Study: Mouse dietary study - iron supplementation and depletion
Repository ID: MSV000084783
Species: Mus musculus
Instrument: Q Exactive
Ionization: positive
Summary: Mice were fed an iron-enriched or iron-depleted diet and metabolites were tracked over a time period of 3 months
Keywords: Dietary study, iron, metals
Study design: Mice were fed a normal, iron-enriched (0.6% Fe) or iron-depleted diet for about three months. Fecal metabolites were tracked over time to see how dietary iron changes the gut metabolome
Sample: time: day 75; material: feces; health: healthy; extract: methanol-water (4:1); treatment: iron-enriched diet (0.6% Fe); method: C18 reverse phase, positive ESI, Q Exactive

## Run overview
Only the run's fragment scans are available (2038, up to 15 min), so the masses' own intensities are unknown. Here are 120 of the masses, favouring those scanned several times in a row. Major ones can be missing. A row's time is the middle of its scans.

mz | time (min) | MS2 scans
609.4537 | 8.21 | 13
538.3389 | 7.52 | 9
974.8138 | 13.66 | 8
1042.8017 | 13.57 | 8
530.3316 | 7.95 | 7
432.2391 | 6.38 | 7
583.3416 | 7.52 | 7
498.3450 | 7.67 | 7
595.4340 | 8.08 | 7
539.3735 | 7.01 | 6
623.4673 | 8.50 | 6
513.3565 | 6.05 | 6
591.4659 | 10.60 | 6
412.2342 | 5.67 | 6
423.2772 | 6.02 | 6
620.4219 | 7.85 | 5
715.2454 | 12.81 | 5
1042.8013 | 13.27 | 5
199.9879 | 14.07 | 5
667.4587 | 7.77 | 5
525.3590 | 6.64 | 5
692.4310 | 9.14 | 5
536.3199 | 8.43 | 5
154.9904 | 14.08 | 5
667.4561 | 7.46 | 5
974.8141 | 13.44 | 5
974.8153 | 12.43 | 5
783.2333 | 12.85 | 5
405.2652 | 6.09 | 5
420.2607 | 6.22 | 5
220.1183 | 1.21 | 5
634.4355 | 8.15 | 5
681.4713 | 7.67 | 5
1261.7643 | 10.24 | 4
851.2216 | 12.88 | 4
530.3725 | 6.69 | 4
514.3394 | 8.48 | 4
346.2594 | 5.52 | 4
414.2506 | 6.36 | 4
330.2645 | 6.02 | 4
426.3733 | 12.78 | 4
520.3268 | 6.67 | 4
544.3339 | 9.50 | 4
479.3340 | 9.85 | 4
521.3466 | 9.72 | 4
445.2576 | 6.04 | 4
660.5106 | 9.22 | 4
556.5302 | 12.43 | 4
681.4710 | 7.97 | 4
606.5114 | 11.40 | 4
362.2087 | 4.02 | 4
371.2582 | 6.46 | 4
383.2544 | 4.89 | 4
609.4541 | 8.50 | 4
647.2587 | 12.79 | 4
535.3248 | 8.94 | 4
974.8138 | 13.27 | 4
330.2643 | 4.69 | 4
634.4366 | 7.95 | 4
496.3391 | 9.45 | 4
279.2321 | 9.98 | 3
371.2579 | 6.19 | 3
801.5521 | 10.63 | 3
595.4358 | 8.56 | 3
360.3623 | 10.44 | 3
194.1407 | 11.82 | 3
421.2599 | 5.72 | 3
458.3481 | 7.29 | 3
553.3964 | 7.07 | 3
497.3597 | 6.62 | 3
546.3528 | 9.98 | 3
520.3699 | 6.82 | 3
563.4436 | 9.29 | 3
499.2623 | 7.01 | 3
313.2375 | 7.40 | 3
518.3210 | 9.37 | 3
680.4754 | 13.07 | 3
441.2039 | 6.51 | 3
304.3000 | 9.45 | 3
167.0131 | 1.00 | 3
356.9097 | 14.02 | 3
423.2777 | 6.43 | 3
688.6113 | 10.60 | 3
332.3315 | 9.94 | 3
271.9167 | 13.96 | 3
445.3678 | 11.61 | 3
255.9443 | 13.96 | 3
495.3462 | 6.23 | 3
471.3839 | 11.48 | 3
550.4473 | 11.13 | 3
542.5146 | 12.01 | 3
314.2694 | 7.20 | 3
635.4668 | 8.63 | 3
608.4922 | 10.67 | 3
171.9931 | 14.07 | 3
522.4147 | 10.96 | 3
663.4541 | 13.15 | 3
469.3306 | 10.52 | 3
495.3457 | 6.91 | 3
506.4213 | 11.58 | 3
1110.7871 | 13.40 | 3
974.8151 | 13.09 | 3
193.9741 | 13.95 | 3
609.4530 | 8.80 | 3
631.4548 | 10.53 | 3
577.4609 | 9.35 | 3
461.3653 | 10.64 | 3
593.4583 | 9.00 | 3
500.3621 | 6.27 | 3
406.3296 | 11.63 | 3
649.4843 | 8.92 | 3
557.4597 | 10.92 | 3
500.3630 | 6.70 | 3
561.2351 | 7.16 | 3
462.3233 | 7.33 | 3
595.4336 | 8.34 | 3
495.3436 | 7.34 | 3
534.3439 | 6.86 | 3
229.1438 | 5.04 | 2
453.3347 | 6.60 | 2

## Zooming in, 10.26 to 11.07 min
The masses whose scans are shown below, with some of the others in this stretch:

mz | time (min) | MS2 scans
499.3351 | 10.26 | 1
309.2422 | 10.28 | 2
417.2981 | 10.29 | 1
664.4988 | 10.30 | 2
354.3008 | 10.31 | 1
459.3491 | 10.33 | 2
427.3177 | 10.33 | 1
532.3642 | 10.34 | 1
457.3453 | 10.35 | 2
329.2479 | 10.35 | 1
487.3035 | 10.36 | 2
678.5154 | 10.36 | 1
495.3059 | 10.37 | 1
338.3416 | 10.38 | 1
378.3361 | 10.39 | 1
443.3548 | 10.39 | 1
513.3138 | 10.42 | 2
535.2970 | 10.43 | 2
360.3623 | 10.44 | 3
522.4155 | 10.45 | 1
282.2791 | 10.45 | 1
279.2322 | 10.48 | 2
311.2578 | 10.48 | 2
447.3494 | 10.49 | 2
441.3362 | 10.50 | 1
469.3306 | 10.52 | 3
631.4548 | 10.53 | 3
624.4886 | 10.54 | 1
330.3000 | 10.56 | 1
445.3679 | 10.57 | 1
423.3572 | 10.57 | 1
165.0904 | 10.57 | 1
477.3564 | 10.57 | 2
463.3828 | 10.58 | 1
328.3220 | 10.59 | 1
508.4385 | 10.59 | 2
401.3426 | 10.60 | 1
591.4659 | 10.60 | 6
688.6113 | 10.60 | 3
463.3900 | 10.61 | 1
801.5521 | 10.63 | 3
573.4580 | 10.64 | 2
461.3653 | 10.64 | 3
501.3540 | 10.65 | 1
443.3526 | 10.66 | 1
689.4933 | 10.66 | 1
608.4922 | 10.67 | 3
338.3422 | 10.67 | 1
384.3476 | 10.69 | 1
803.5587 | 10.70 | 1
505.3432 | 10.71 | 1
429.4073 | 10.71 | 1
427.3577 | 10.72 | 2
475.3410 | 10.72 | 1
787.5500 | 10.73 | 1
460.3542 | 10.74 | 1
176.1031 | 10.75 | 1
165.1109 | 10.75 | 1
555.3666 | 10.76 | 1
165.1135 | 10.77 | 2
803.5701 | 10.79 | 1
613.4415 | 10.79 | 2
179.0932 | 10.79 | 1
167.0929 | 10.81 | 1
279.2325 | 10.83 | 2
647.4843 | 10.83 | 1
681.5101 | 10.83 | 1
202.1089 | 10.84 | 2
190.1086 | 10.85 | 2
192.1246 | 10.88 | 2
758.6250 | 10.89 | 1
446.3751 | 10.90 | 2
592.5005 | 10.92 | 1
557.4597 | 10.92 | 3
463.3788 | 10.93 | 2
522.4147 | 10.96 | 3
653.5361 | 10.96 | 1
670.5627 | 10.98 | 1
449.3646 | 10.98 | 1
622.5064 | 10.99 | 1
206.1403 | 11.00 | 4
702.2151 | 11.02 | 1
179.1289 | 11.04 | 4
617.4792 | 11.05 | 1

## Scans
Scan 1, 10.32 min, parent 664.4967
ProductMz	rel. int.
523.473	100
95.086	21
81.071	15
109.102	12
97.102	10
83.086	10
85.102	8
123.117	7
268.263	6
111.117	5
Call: The ion is C35H71NO8P+. Confidence 1.00.
Annotated peaks:
81.071: C6H9+
83.086: C6H11+
85.102: C6H13+
95.086: C7H11+
97.102: C7H13+
109.102: C8H13+
111.117: C8H15+
123.117: C9H15+
268.263: C17H34NO+
523.473: C33H63O4+

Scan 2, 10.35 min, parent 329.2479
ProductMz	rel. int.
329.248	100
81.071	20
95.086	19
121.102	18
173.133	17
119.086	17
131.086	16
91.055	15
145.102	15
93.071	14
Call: The ion is C22H33O2+. Confidence 1.00.
Annotated peaks:
81.071: C6H9+
91.055: C7H7+
93.071: C7H9+
95.086: C7H11+
119.086: C9H11+
121.102: C9H13+
131.086: C10H11+
145.102: C11H13+
173.133: C13H17+
329.248: precursor

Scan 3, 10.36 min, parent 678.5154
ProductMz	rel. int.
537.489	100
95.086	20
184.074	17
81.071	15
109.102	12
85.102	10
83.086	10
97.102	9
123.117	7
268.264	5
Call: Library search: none. Ranked ion formulas (unconfirmed): C36H72NO10+, score 0.68. The first would be C36H68O10 as [M+NH4]+. Under C36H72NO10+: assigned product ions: 537.489 C34H65O4+, 268.264 C17H34NO+, 123.117 C9H15+, 109.102 C8H13+, 97.102 C7H13+, 95.086 C7H11+, 85.102 C6H13+, 83.086 C6H11+, 81.071 C6H9+.

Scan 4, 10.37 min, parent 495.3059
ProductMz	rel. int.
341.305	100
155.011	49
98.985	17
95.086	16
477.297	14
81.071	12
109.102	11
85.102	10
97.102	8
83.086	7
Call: The ion is C24H48O8P+. Confidence 0.93. Class: Glycerophospholipids.
Annotated peaks:
81.071: C6H9+
83.086: C6H11+
85.102: C6H13+
95.086: C7H11+
97.102: C7H13+
98.985: H4O4P+
109.102: C8H13+
155.011: C3H8O5P+
341.305: C21H41O3+
477.297: C24H46O7P+ (loss of H2O)

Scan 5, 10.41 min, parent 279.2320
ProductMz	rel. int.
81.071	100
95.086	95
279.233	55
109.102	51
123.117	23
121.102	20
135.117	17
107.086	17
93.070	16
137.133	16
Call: C18H30O2, [M+H]+: FA 18:3 or an isomer (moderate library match). Double-bond position and branching are not determined. Belongs to fatty acid.
Annotated peaks:
81.071: C6H9+
93.070: C7H9+
95.086: C7H11+
107.086: C8H11+
109.102: C8H13+
121.102: C9H13+
123.117: C9H15+
135.117: C10H15+
137.133: C10H17+
279.233: precursor

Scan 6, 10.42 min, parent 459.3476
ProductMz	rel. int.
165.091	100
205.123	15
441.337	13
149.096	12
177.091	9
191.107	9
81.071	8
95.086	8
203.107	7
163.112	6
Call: The ion is C29H47O4+. Confidence 1.00. Class: Prenol lipids.
Annotated peaks:
81.071: C6H9+
95.086: C7H11+
149.096: C10H13O+
163.112: C11H15O+
165.091: C10H13O2+
177.091: C11H13O2+
191.107: C12H15O2+
203.107: C13H15O2+
205.123: C13H17O2+
441.337: C29H45O3+ (loss of H2O)

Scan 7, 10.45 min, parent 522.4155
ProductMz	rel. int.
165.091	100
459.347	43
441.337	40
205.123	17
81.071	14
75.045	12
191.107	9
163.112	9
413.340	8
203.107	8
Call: Ion C31H56NO5+, likely [M+NH4]+ of C31H52O5; structure open. Confidence 0.90.
Annotated peaks:
75.045: C3H7O2+
81.071: C6H9+
163.112: C11H15O+
165.091: C10H13O2+
191.107: C12H15O2+
203.107: C13H15O2+
205.123: C13H17O2+
441.337: C29H45O3+
459.347: C29H47O4+

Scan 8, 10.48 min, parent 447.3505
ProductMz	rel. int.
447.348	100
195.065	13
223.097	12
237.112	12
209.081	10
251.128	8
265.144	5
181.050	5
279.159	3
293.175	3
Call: The ion is C28H47O4+. Confidence 0.93.
Annotated peaks:
181.050: C9H9O4+
195.065: C10H11O4+
209.081: C11H13O4+
223.097: C12H15O4+
237.112: C13H17O4+
251.128: C14H19O4+
265.144: C15H21O4+
279.159: C16H23O4+
293.175: C17H25O4+
447.348: precursor

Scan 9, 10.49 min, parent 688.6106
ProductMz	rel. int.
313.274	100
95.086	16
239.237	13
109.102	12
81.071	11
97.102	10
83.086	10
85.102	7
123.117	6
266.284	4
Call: Tentative composition C40H82NO7+. Confidence 0.64.
Chance of each structure for C40H78O7 [M+NH4]+:
CCCCCCCCCCCCCCCC(=O)OCC(COCCOCCOC)OC(=O)CCCCCCCCCCCCCCC 0.08
CCCCCCCCCCCCCCCCCC(=O)OCC(O)COCC(O)COC(=O)CCCCCCCCCCCCCCC (in silico) 0.04
CCCCCCCCCCCCCCCCCC(=O)OCC(CO)OC(CO)COC(=O)CCCCCCCCCCCCCCC 0.04
not listed 0.84
Annotated peaks:
81.071: C6H9+
83.086: C6H11+
85.102: C6H13+
95.086: C7H11+
97.102: C7H13+
109.102: C8H13+
123.117: C9H15+
239.237: C16H31O+
266.284: C18H36N+
313.274: C19H37O3+

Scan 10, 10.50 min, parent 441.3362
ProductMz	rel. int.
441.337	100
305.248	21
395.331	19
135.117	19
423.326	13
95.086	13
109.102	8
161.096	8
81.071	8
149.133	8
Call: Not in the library, but it fragments like Cholest-4,6-Dien-3-One (CC(C)CCCC(C)C1CCC2C3C=CC4=CC(=O)CCC4(C)C3CCC12C) offset by +58.0055 = +C2H2O2. Formula C29H44O3, [M+H]+. Treat the relationship as a lead only.
Annotated peaks:
81.071: C6H9+
95.086: C7H11+
109.102: C8H13+
135.117: C10H15+
149.133: C11H17+
161.096: C11H13O+
305.248: C20H33O2+
423.326: C29H43O2+ (loss of H2O)
441.337: precursor

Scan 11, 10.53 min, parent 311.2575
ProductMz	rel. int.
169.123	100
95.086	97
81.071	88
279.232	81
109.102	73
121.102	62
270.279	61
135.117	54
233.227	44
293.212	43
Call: Likely the lipid FA 18:2;O methyl ester (C19H34O3, [M+H]+). Confidence 0.78.
Annotated peaks:
81.071: C6H9+
95.086: C7H11+
109.102: C8H13+
121.102: C9H13+
135.117: C10H15+
169.123: C10H17O2+
233.227: C17H29+ (loss of C2H6O3)
279.232: C18H31O2+ (loss of CH4O)

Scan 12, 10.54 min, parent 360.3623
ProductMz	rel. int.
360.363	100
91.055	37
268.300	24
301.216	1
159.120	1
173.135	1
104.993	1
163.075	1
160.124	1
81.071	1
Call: [M]+ of C25H46N: Cetalkonium, CCCCCCCCCCCCCCCC[N+](C)(C)Cc1ccccc1, or an isomer much like it. Confidence 0.96. Class: Benzene and substituted derivatives.
Annotated peaks:
91.055: C7H7+
268.300: C18H38N+ (loss of C7H8)
360.363: precursor

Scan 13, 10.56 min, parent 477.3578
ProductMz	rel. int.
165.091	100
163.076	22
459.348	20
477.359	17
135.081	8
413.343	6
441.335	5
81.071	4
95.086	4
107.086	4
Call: The ion is C29H49O5+. Confidence 1.00. Class: Prenol lipids.
Annotated peaks:
81.071: C6H9+
95.086: C7H11+
107.086: C8H11+
135.081: C9H11O+
163.076: C10H11O2+
165.091: C10H13O2+
413.343: C28H45O2+ (loss of CH2O2 + H2O)
459.348: C29H47O4+ (loss of H2O)
477.359: precursor

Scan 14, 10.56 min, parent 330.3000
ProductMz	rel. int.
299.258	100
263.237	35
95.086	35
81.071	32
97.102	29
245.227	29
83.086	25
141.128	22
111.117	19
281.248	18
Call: The ion is C19H40NO3+. Confidence 0.98. Class: Fatty Acyls.
Annotated peaks:
81.071: C6H9+
83.086: C6H11+
95.086: C7H11+
97.102: C7H13+
111.117: C8H15+
141.128: C9H17O+
245.227: C18H29+
263.237: C18H31O+
281.248: C18H33O2+
299.258: C18H35O3+ (loss of CH5N)

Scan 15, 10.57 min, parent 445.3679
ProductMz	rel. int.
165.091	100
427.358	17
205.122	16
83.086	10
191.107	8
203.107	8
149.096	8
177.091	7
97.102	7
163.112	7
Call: The ion is C29H49O3+. Confidence 1.00. Class: Prenol lipids.
Annotated peaks:
83.086: C6H11+
97.102: C7H13+
149.096: C10H13O+
163.112: C11H15O+
165.091: C10H13O2+
177.091: C11H13O2+
191.107: C12H15O2+
203.107: C13H15O2+
205.122: C13H17O2+
427.358: C29H47O2+ (loss of H2O)

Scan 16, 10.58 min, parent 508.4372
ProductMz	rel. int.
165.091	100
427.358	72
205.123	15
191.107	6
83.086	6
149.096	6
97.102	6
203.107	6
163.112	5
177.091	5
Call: The ion is C31H58NO4+. Confidence 1.00. Class: Prenol lipids.
Annotated peaks:
83.086: C6H11+
97.102: C7H13+
149.096: C10H13O+
163.112: C11H15O+
165.091: C10H13O2+
177.091: C11H13O2+
191.107: C12H15O2+
203.107: C13H15O2+
205.123: C13H17O2+
427.358: C29H47O2+

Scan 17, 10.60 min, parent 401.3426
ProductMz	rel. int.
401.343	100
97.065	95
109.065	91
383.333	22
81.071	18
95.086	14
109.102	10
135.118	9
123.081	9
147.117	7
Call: The ion is C27H45O2+. Confidence 1.00. Class: Steroids and steroid derivatives.
Annotated peaks:
81.071: C6H9+
95.086: C7H11+
97.065: C6H9O+
109.065: C7H9O+
109.102: C8H13+
123.081: C8H11O+
135.118: C10H15+
147.117: C11H15+
383.333: C27H43O+ (loss of H2O)
401.343: precursor

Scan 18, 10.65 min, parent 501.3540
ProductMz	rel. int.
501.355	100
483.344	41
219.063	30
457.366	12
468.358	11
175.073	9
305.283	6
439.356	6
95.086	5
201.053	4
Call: Ion C29H50NaO5+, likely [M+Na]+ of C29H50O5; structure open. Confidence 0.82.
Annotated peaks:
95.086: C7H11+
175.073: C9H12NaO2+
201.053: C10H10NaO3+
219.063: C10H12NaO4+
305.283: C19H38NaO+
439.356: C28H48NaO2+ (loss of CH2O3)
457.366: C28H50NaO3+ (loss of CO2)
483.344: C29H48NaO4+ (loss of H2O)
501.355: precursor

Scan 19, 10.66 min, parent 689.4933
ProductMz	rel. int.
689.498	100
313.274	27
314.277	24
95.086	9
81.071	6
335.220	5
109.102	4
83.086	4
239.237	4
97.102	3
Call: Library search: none. No confident formula. Low-mass fragments fit 109.102 C8H13+, 97.102 C7H13+, 95.086 C7H11+, 83.086 C6H11+, 81.071 C6H9+.

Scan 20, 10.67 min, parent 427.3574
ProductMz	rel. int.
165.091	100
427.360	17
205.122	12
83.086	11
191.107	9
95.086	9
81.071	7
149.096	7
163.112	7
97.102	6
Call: The ion is C29H47O2+. Confidence 1.00. Class: Prenol lipids.
Annotated peaks:
81.071: C6H9+
83.086: C6H11+
95.086: C7H11+
97.102: C7H13+
149.096: C10H13O+
163.112: C11H15O+
165.091: C10H13O2+
191.107: C12H15O2+
205.122: C13H17O2+
427.360: precursor

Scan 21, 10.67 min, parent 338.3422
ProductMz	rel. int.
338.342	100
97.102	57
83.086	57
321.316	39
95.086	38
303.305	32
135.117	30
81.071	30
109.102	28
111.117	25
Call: The ion is C22H44NO+. Confidence 1.00. Class: Fatty Acyls.
Annotated peaks:
81.071: C6H9+
83.086: C6H11+
95.086: C7H11+
97.102: C7H13+
109.102: C8H13+
111.117: C8H15+
135.117: C10H15+
303.305: C22H39+ (loss of H2O + NH3)
321.316: C22H41O+ (loss of NH3)
338.342: precursor

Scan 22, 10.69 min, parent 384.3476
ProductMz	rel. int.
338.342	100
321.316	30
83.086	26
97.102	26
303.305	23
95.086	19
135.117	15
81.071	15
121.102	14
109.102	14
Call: Ion C23H46NO3+, likely [M+H]+ of C23H45NO3; structure open. Confidence 0.98.
Chance of each structure for C23H45NO3 [M+H]+:
23-amino-23-oxotricosanoic acid, NC(=O)CCCCCCCCCCCCCCCCCCCCCC(=O)O 0.14
not listed 0.86
Annotated peaks:
81.071: C6H9+
83.086: C6H11+
95.086: C7H11+
97.102: C7H13+
109.102: C8H13+
121.102: C9H13+
135.117: C10H15+
303.305: C22H39+
321.316: C22H41O+ (loss of CH5NO2)
338.342: C22H44NO+ (loss of CH2O2)

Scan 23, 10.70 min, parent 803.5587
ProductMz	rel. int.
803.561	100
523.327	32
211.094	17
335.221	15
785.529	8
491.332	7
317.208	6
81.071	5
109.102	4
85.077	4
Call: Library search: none. No confident formula. Low-mass fragments fit 109.102 C8H13+, 85.077 C4H9N2+, 81.071 C6H9+.

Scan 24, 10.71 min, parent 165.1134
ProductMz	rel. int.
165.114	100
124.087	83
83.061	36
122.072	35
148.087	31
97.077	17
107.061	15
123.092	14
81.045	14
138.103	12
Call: The ion is C8H13N4+. Confidence 1.00.
Annotated peaks:
81.045: C4H5N2+ (loss of C4H8N2)
83.061: C4H7N2+ (loss of C4H6N2)
97.077: C5H9N2+ (loss of C3H4N2)
107.061: C6H7N2+ (loss of C2H6N2)
122.072: C6H8N3+ (loss of C2H5N)
123.092: C7H11N2+ (loss of CH2N2)
124.087: C6H10N3+ (loss of C2H3N)
138.103: C7H12N3+ (loss of HCN)
148.087: C8H10N3+ (loss of NH3)
165.114: precursor

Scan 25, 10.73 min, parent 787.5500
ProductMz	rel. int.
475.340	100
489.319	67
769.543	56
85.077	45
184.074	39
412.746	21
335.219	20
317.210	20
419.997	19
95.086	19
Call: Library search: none. No confident formula. Precursor loses H2O to 769.543. Low-mass fragments fit 95.086 C7H11+, 85.077 C4H9N2+.

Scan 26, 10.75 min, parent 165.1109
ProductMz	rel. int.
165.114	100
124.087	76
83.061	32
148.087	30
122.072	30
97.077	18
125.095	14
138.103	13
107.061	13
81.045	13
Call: The ion is C8H13N4+. Confidence 0.91.
Annotated peaks:
81.045: C4H5N2+ (loss of C4H8N2)
83.061: C4H7N2+ (loss of C4H6N2)
97.077: C5H9N2+ (loss of C3H4N2)
107.061: C6H7N2+ (loss of C2H6N2)
122.072: C6H8N3+ (loss of C2H5N)
124.087: C6H10N3+ (loss of C2H3N)
138.103: C7H12N3+ (loss of HCN)
148.087: C8H10N3+ (loss of NH3)
165.114: precursor

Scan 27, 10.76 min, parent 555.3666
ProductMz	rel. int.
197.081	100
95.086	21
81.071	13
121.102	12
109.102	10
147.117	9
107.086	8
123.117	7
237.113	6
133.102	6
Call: The ion is C34H51O6+. Confidence 0.94.
Annotated peaks:
81.071: C6H9+
95.086: C7H11+
107.086: C8H11+
109.102: C8H13+
121.102: C9H13+
123.117: C9H15+
133.102: C10H13+
147.117: C11H15+
197.081: C10H13O4+
237.113: C13H17O4+

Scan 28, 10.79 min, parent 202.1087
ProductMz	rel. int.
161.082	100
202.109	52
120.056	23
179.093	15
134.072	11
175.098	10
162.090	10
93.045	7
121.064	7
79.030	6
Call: The ion is C10H12N5+. Confidence 0.99.
Annotated peaks:
79.030: C4H3N2+
93.045: C5H5N2+
120.056: C6H6N3+ (loss of C4H6N2)
134.072: C7H8N3+ (loss of C3H4N2)
161.082: C8H9N4+ (loss of C2H3N)
162.090: C8H10N4+•
175.098: C9H11N4+ (loss of HCN)
202.109: precursor

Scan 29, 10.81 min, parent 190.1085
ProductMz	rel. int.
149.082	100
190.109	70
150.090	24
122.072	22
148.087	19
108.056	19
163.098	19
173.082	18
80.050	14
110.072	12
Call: The ion is C9H12N5+. Confidence 0.99.
Annotated peaks:
80.050: C5H6N+
108.056: C5H6N3+ (loss of C4H6N2)
110.072: C5H8N3+ (loss of C4H4N2)
122.072: C6H8N3+ (loss of C3H4N2)
148.087: C8H10N3+ (loss of CH2N2)
149.082: C7H9N4+ (loss of C2H3N)
150.090: C7H10N4+•
163.098: C8H11N4+ (loss of HCN)
173.082: C9H9N4+ (loss of NH3)
190.109: precursor

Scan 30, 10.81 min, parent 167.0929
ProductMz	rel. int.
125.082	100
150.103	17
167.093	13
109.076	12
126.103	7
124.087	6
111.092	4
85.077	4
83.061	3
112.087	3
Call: Ion C7H11N4O+, likely [M+H]+ of C7H10N4O; structure open. Confidence 0.93.
Chance of each structure for C7H10N4O [M+H]+:
CC(=O)Nc1nc(C)nc(C)n1 (in silico) 0.06
CC(=O)Nc1nnc(C)c(C)n1 (in silico) 0.05
N-[6-(methylamino)pyrimidin-4-yl]acetamide, CNc1cc(NC(C)=O)ncn1 0.04
not listed 0.85
Annotated peaks:
109.076: C6H9N2+ (loss of CH2N2O)
111.092: C6H11N2+ (loss of CN2O)
124.087: C6H10N3+ (loss of HNCO)
125.082: C5H9N4+ (loss of C2H2O)
167.093: precursor

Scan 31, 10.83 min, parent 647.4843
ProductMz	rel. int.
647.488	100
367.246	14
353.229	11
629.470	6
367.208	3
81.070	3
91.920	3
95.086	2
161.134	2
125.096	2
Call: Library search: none. No confident formula. Low-mass fragments fit 95.086 C7H11+, 81.070 C6H9+.

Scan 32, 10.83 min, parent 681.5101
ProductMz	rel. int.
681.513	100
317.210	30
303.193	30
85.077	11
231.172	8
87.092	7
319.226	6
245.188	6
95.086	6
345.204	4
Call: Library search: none. No confident formula. Low-mass fragments fit 95.086 C7H11+, 87.092 C4H11N2+, 85.077 C4H9N2+.

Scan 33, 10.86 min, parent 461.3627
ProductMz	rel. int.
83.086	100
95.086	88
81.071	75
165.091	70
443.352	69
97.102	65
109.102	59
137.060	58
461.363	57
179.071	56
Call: The ion is C29H49O4+. Confidence 0.99.
Annotated peaks:
81.071: C6H9+
83.086: C6H11+
95.086: C7H11+
97.102: C7H13+
109.102: C8H13+
137.060: C8H9O2+
165.091: C10H13O2+
179.071: C10H11O3+
443.352: C29H47O3+ (loss of H2O)
461.363: precursor

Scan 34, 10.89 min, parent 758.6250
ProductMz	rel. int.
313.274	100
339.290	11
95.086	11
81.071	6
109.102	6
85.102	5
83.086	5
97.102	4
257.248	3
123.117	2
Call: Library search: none. No confident formula. Low-mass fragments fit 109.102 C8H13+, 95.086 C7H11+, 81.071 C6H9+.

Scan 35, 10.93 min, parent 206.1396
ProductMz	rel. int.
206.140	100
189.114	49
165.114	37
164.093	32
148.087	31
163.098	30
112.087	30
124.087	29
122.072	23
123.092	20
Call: The ion is C10H16N5+. Confidence 0.97.
Annotated peaks:
112.087: C5H10N3+ (loss of C5H6N2)
122.072: C6H8N3+ (loss of C4H8N2)
123.092: C7H11N2+ (loss of C3H5N3)
124.087: C6H10N3+ (loss of C4H6N2)
148.087: C8H10N3+ (loss of C2H6N2)
163.098: C8H11N4+ (loss of C2H5N)
164.093: C7H10N5+ (loss of C3H6)
165.114: C8H13N4+ (loss of C2H3N)
189.114: C10H13N4+ (loss of NH3)
206.140: precursor

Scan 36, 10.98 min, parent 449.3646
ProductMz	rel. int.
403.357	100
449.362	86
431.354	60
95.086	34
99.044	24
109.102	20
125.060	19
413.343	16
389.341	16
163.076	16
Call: The ion is C28H49O4+. Confidence 0.94.
Annotated peaks:
95.086: C7H11+
99.044: C5H7O2+
109.102: C8H13+
125.060: C7H9O2+
163.076: C10H11O2+
389.341: C26H45O2+ (loss of C2H4O2)
403.357: C27H47O2+ (loss of CH2O2)
413.343: C28H45O2+ (loss of 2 H2O)
431.354: C28H47O3+ (loss of H2O)
449.362: precursor

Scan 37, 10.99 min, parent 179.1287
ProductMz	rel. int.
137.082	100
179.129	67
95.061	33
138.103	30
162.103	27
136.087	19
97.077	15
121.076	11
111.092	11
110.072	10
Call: The ion is C9H15N4+. Confidence 0.99.
Annotated peaks:
95.061: C5H7N2+ (loss of C4H8N2)
97.077: C5H9N2+ (loss of C4H6N2)
110.072: C5H8N3+ (loss of C4H7N)
111.092: C6H11N2+ (loss of C3H4N2)
121.076: C7H9N2+ (loss of C2H6N2)
136.087: C7H10N3+ (loss of C2H5N)
137.082: C6H9N4+ (loss of C3H6)
138.103: C7H12N3+ (loss of C2H3N)
162.103: C9H12N3+ (loss of NH3)
179.129: precursor

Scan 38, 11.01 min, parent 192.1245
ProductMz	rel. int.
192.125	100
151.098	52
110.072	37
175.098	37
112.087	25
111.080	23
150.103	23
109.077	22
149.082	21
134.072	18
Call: The ion is C9H14N5+. Confidence 0.96.
Annotated peaks:
109.077: C6H9N2+ (loss of C3H5N3)
110.072: C5H8N3+ (loss of C4H6N2)
112.087: C5H10N3+ (loss of C4H4N2)
134.072: C7H8N3+ (loss of C2H6N2)
149.082: C7H9N4+ (loss of C2H5N)
150.103: C8H12N3+ (loss of CH2N2)
151.098: C7H11N4+ (loss of C2H3N)
175.098: C9H11N4+ (loss of NH3)
192.125: precursor

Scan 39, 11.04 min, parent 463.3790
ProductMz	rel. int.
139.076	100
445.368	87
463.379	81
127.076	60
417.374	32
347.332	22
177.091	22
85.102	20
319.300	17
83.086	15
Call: The ion is C29H51O4+. Confidence 0.99.
Annotated peaks:
83.086: C6H11+
85.102: C6H13+
127.076: C7H11O2+
139.076: C8H11O2+
177.091: C11H13O2+
319.300: C22H39O+
347.332: C24H43O+
417.374: C28H49O2+ (loss of CH2O2)
445.368: C29H49O3+ (loss of H2O)
463.379: precursor

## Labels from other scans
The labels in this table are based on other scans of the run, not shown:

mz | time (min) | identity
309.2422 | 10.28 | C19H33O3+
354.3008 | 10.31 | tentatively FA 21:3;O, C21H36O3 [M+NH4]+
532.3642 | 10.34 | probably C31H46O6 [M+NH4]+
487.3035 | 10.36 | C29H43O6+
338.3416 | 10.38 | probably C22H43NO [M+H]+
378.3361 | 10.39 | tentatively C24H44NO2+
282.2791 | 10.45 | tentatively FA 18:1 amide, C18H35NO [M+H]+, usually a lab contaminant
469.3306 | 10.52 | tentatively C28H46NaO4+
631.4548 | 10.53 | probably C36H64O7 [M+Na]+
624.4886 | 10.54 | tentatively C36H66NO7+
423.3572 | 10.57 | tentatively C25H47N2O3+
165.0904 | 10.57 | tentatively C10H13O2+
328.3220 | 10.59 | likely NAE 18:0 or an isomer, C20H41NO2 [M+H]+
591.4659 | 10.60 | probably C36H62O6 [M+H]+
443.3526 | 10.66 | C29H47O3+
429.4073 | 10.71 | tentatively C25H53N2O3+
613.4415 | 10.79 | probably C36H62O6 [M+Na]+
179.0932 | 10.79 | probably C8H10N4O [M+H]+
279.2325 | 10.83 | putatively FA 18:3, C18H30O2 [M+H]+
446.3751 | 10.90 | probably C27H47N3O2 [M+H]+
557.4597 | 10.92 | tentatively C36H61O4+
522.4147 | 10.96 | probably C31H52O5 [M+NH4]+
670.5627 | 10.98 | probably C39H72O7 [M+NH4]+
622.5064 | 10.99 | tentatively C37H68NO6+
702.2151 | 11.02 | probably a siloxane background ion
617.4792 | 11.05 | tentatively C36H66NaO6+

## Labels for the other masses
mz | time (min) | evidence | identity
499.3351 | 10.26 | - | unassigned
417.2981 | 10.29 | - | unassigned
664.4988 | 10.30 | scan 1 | C35H71NO8P+
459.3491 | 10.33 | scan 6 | C29H47O4+
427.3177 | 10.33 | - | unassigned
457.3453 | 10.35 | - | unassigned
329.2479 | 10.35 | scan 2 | C22H33O2+
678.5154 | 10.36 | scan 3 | unassigned
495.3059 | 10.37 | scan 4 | C24H48O8P+
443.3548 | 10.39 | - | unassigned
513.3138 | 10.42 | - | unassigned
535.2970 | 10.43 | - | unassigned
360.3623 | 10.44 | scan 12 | Cetalkonium or an isomer, C25H46N [M]+, usually a lab contaminant
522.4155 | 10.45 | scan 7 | probably C31H52O5 [M+NH4]+
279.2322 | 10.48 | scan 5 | tentatively FA 18:3 or an isomer, C18H30O2 [M+H]+
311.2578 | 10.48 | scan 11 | likely FA 18:2;O methyl ester, C19H34O3 [M+H]+
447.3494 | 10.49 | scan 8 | C28H47O4+
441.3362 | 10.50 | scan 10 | probably C29H44O3 [M+H]+
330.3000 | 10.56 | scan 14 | C19H40NO3+
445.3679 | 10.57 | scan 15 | C29H49O3+
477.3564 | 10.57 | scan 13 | C29H49O5+
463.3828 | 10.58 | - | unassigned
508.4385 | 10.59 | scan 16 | C31H58NO4+
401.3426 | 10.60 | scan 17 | C27H45O2+
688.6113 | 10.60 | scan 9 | tentatively C40H82NO7+
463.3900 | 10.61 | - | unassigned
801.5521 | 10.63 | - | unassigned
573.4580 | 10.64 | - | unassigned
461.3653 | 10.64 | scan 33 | C29H49O4+
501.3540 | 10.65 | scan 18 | probably C29H50O5 [M+Na]+
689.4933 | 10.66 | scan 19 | unassigned
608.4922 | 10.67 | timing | probably [M+NH4]+ of the molecule that gives 591.4659 (C36H62O6)
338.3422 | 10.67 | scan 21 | C22H44NO+
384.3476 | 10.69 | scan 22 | probably C23H45NO3 [M+H]+
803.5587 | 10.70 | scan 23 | unassigned
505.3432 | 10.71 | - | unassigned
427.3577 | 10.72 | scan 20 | C29H47O2+
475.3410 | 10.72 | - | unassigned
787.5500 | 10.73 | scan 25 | unassigned
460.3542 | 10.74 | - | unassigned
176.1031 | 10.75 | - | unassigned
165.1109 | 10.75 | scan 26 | C8H13N4+
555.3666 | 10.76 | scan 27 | C34H51O6+
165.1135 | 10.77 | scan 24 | C8H13N4+
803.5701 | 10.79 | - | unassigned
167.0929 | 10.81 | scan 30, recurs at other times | probably C7H10N4O [M+H]+ (perhaps background, or a peak's tail)
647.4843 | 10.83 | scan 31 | unassigned
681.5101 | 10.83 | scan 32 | unassigned
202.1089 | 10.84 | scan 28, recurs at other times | C10H12N5+ (perhaps background, or a peak's tail)
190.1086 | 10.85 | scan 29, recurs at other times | C9H12N5+ (perhaps background, or a peak's tail)
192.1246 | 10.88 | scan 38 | C9H14N5+
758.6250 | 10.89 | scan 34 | unassigned
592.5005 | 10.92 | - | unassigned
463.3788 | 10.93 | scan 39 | C29H51O4+
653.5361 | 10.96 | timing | probably [M+H]+ of the molecule that gives 670.5627 (C39H72O7)
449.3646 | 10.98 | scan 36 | C28H49O4+
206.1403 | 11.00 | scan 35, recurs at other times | C10H16N5+ (perhaps background, or a peak's tail)
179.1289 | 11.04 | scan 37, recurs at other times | C9H15N4+ (perhaps background, or a peak's tail)

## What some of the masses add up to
- At 10.60 min, 2 masses probably come from one molecule, C36H62O6: 591.4659 [M+H]+ and 608.4922 [M+NH4]+.
- At 10.98 min, 2 masses probably come from one molecule, C39H72O7: 670.5627 [M+NH4]+ and 653.5361 [M+H]+.